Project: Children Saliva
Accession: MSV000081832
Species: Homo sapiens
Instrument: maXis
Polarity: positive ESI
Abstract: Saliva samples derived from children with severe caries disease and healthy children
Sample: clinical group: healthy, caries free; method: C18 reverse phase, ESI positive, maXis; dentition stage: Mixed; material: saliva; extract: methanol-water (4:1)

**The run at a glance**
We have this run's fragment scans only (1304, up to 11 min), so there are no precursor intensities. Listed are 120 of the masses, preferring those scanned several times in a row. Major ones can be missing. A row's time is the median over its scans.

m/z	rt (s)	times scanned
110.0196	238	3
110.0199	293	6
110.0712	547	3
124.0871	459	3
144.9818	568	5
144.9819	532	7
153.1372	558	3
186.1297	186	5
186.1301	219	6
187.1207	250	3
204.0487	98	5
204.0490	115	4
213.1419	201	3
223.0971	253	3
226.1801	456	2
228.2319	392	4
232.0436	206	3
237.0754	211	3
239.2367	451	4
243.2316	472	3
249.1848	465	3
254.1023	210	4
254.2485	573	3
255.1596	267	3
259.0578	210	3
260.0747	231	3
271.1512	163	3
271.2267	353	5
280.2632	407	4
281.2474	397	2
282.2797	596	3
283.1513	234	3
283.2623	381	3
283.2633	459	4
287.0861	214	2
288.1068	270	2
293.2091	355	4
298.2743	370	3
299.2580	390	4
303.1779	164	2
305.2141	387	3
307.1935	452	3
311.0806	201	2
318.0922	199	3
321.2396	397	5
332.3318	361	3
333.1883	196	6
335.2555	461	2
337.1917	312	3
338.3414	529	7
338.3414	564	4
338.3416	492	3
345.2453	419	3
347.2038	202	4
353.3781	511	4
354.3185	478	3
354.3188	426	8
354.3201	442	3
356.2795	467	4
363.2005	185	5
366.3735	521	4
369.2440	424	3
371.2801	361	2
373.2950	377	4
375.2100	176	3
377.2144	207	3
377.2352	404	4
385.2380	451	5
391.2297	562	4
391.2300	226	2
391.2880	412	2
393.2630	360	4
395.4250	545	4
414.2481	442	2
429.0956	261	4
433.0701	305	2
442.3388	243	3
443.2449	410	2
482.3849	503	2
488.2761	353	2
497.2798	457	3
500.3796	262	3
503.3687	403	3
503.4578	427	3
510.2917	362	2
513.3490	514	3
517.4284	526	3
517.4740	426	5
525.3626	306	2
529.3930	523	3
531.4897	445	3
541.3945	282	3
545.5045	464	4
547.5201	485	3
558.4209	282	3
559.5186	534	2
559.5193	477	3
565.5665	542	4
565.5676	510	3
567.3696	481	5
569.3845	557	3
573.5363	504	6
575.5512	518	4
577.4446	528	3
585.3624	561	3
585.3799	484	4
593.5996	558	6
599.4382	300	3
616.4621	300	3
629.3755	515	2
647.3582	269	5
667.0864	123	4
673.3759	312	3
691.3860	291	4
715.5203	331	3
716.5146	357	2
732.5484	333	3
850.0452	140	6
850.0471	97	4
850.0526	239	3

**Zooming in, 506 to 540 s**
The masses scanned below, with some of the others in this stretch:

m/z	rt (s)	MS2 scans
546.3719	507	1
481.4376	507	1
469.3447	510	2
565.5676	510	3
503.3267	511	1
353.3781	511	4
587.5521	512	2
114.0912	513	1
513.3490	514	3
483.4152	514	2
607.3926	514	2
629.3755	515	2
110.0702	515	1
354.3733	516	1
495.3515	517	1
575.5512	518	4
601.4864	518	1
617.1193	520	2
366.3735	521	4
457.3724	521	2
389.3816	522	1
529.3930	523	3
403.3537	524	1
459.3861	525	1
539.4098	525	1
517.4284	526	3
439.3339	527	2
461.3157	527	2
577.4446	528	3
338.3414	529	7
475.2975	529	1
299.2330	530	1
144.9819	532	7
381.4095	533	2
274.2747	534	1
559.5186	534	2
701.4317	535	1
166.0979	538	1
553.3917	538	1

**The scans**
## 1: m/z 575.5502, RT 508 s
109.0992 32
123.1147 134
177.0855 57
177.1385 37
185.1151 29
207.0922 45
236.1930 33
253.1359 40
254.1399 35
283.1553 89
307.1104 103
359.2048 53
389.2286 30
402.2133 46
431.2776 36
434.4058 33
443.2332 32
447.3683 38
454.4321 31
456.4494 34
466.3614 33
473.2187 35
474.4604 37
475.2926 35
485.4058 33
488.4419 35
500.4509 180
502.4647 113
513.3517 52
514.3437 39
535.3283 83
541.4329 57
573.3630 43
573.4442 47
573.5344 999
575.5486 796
Formula candidates: C37H71N2O2+, score 0.17. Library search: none.

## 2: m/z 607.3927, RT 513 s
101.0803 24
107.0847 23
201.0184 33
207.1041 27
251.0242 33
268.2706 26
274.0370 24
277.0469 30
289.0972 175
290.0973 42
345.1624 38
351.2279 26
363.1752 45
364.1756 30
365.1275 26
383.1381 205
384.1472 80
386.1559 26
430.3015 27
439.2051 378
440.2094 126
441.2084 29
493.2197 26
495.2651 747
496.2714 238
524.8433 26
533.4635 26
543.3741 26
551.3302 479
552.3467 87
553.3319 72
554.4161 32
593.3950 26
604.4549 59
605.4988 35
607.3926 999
Likely formula C38H55O4P ([M+H]+, ion C38H56O4P+). Estimated probability 0.80.
Peak assignments:
289.0972 C16H18O3P+
345.1624 C20H26O3P+
383.1381 C22H24O4P+
384.1472 C22H25O4P+•
439.2051 C26H32O4P+ (loss of C12H24)
495.2651 C30H40O4P+ (loss of C8H16)
551.3302 C34H48O4P+ (loss of C4H8)
607.3926 C38H56O4P+ (precursor)
Possible structures for C38H55O4P [M+H]+ (probability):
CC(C)(C)c1ccc(OP(=O)(Oc2ccc(C(C)(C)C)cc2C(C)(C)C)Oc2ccc(C(C)(C)C)cc2C(C)(C)C)cc1 (in silico): 20%
none of these: 80%

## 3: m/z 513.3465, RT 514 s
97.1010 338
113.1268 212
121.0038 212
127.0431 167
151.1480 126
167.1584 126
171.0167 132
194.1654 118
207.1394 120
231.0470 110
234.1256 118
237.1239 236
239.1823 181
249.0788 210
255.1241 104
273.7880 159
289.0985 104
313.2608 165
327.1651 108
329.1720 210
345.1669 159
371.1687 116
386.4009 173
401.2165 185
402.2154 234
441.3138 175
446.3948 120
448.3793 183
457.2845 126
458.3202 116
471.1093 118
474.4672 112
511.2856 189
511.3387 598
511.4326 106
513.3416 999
Mass differences fit C4H8 to 457.2845. By mass alone: 151.1480 C11H19+, 97.1010 C7H13+. Formula: undetermined. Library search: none.

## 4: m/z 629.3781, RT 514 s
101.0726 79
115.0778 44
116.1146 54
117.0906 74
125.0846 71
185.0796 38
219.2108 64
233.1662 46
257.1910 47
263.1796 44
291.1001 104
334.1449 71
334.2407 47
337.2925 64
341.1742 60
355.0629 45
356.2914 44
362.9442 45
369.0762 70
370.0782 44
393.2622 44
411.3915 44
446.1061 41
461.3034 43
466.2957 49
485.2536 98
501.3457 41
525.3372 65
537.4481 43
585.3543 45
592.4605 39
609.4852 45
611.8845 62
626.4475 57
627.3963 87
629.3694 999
Comes out with scan 2, and together they fit one molecule, C38H55O4P, as [M+H]+ there and [M+Na]+ here. That would make the ion C38H55NaO4P+.

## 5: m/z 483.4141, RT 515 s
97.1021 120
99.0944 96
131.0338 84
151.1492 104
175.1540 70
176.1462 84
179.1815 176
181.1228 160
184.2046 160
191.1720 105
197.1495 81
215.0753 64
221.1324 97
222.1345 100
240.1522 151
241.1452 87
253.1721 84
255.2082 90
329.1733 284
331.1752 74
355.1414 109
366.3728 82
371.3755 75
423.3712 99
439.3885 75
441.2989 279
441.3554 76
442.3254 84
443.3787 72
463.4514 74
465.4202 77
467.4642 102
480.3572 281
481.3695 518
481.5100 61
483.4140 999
By mass alone: 151.1492 C11H19+, 97.1021 C7H13+. Formula: undetermined. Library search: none.

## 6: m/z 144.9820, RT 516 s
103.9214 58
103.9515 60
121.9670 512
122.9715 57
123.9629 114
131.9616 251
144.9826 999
Likely inorganic or metal-containing ion. Estimated probability 0.80.

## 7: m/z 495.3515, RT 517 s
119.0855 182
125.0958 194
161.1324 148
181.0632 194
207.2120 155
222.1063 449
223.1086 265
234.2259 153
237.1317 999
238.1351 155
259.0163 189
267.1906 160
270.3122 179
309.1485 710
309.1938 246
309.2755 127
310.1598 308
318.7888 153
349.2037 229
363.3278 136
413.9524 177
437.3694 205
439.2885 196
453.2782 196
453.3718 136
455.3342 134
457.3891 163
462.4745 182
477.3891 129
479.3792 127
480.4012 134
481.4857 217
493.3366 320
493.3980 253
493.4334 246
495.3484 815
Mass differences fit C4H8 to 439.2885. By mass alone: 161.1324 C12H17+, 119.0855 C9H11+. Formula: undetermined. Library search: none.

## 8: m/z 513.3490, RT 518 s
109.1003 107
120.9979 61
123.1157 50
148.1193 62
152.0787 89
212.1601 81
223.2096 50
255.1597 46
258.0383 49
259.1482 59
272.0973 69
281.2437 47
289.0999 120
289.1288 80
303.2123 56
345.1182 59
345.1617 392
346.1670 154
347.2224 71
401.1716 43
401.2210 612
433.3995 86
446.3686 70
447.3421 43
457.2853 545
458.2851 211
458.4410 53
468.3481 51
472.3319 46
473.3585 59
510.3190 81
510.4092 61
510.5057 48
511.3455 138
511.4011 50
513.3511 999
Tentative composition C32H50O3P+. Estimated probability 0.57.
Peak assignments:
109.1003 C8H13+
123.1157 C9H15+
259.1482 C20H19+
289.0999 C16H18O3P+
303.2123 C23H27+
345.1617 C20H26O3P+ (loss of C12H24)
401.2210 C24H34O3P+ (loss of C8H16)
457.2853 C28H42O3P+ (loss of C4H8)
Possible structures for C32H49O3P [M+H]+ (probability):
CC(C)COp1oc2c(C(C)(C)C)cc(C(C)(C)C)cc2c2cc(C(C)(C)C)cc(C(C)(C)C)c2o1: 10%
none of these: 90%

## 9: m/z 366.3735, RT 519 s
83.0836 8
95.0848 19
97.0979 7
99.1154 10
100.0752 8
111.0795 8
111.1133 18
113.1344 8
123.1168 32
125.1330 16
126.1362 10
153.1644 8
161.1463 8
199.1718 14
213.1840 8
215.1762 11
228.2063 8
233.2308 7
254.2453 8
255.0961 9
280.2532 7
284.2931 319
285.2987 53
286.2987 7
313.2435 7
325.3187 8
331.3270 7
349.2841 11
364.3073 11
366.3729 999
[M+H]+ of C24H47NO; a weak lead is N-cyclohexyloctadecanamide, CCCCCCCCCCCCCCCCCC(=O)NC1CCCCC1 or something close to it. Estimated probability 0.61.
Peak assignments:
95.0848 C7H11+
123.1168 C9H15+
125.1330 C9H17+
284.2931 C18H38NO+ (loss of C6H10)
366.3729 C24H48NO+ (precursor)

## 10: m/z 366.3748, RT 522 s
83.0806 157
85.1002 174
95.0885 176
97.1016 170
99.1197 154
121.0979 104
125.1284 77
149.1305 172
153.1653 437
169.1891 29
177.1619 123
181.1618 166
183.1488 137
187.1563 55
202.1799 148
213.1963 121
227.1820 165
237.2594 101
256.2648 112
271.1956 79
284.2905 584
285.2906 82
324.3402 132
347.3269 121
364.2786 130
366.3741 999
Tentative composition C24H48NO+. This scan alone may not settle the call.

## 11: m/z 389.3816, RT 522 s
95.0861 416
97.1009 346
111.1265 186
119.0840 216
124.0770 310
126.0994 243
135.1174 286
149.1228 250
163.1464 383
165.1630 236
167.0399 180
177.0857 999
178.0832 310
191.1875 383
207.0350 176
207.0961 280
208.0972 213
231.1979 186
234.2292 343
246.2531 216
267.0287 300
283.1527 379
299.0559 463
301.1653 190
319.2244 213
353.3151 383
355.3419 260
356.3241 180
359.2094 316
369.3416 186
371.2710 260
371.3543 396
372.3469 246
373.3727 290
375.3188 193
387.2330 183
By mass alone: 165.1630 C12H21+, 135.1174 C10H15+, 97.1009 C7H13+, 95.0861 C7H11+. Formula: undetermined. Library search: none.

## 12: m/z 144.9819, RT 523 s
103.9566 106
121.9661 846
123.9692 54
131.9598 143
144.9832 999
Likely inorganic or metal-containing ion. Estimated probability 0.80.

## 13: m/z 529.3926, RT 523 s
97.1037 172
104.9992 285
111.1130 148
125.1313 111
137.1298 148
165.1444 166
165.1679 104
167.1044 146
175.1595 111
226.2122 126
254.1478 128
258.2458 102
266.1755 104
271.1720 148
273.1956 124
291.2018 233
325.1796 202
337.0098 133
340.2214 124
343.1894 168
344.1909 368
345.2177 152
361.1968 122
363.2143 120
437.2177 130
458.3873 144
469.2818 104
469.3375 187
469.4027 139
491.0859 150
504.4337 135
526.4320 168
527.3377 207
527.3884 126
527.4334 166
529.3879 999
By mass alone: 125.1313 C9H17+. Formula: undetermined. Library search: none.

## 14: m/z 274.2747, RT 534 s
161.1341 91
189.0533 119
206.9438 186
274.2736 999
Tentative composition C16H36NO2+.

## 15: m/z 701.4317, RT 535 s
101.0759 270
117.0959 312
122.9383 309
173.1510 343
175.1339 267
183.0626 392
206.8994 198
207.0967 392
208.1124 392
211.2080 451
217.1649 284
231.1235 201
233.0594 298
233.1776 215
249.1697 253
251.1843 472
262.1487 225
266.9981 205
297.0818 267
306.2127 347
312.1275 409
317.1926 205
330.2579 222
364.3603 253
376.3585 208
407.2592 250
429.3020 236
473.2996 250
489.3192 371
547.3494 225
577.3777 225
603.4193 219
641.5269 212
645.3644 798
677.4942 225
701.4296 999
Tentative composition C42H63NaO5P+. Another ion of the same compound would help confirm this.

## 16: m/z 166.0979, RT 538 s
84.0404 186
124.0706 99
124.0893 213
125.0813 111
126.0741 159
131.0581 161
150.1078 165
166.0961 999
Tentative composition C8H12N3O+. This scan alone may not settle the call.

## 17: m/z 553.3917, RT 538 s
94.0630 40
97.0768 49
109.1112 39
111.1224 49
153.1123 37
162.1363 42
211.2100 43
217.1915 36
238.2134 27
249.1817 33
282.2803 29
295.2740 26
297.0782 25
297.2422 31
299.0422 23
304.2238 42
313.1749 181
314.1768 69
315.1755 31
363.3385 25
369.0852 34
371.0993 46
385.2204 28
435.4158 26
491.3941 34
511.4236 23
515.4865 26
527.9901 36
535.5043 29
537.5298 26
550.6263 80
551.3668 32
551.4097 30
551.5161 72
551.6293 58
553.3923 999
Tentative composition C30H58NaO5S+. This scan alone may not settle the call.

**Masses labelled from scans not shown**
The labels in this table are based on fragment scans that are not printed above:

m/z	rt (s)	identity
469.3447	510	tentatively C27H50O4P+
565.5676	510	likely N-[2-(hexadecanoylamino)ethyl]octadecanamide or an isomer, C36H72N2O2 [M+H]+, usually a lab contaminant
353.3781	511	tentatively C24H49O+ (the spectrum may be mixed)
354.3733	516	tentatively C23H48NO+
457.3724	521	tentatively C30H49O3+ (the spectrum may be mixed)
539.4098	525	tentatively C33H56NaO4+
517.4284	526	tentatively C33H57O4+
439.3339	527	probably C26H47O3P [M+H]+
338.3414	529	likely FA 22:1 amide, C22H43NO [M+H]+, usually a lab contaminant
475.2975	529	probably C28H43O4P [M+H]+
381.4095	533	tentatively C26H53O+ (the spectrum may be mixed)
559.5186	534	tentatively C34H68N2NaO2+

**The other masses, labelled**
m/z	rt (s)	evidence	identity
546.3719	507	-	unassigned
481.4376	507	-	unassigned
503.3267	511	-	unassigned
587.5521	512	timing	probably [M+Na]+ of the molecule that gives 565.5676 (likely N-[2-(hexadecanoylamino)ethyl]octadecanamide or an isomer), usually a lab contaminant
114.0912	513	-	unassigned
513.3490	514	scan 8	tentatively C32H50O3P+
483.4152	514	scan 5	unassigned
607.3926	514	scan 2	probably C38H55O4P [M+H]+
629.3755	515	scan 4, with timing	probably [M+Na]+ of the molecule that gives 607.3926 (C38H55O4P)
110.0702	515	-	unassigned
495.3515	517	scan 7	unassigned
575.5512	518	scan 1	unassigned
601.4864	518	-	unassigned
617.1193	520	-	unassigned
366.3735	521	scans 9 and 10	tentatively N-cyclohexyloctadecanamide or an isomer, C24H47NO [M+H]+, usually a lab contaminant
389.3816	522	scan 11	unassigned
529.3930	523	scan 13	unassigned
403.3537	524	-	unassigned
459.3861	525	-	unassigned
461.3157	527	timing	probably [M+Na]+ of the molecule that gives 439.3339 (C26H47O3P)
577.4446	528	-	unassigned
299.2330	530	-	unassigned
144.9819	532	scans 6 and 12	probably an inorganic or metal-containing ion
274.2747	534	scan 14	tentatively C16H36NO2+
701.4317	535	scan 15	tentatively C42H63NaO5P+
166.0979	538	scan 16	tentatively C8H12N3O+
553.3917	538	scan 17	tentatively C30H58NaO5S+

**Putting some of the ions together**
- At 510 s, 2 masses probably come from one molecule, likely N-[2-(hexadecanoylamino)ethyl]octadecanamide or an isomer (C36H72N2O2), usually a lab contaminant: 565.5676 [M+H]+ and 587.5521 [M+Na]+.
- At 514 s, 2 masses probably come from one molecule, C38H55O4P: 607.3926 [M+H]+ and 629.3755 [M+Na]+.
- At 527 s, 2 masses probably come from one molecule, C26H47O3P: 439.3339 [M+H]+ and 461.3157 [M+Na]+.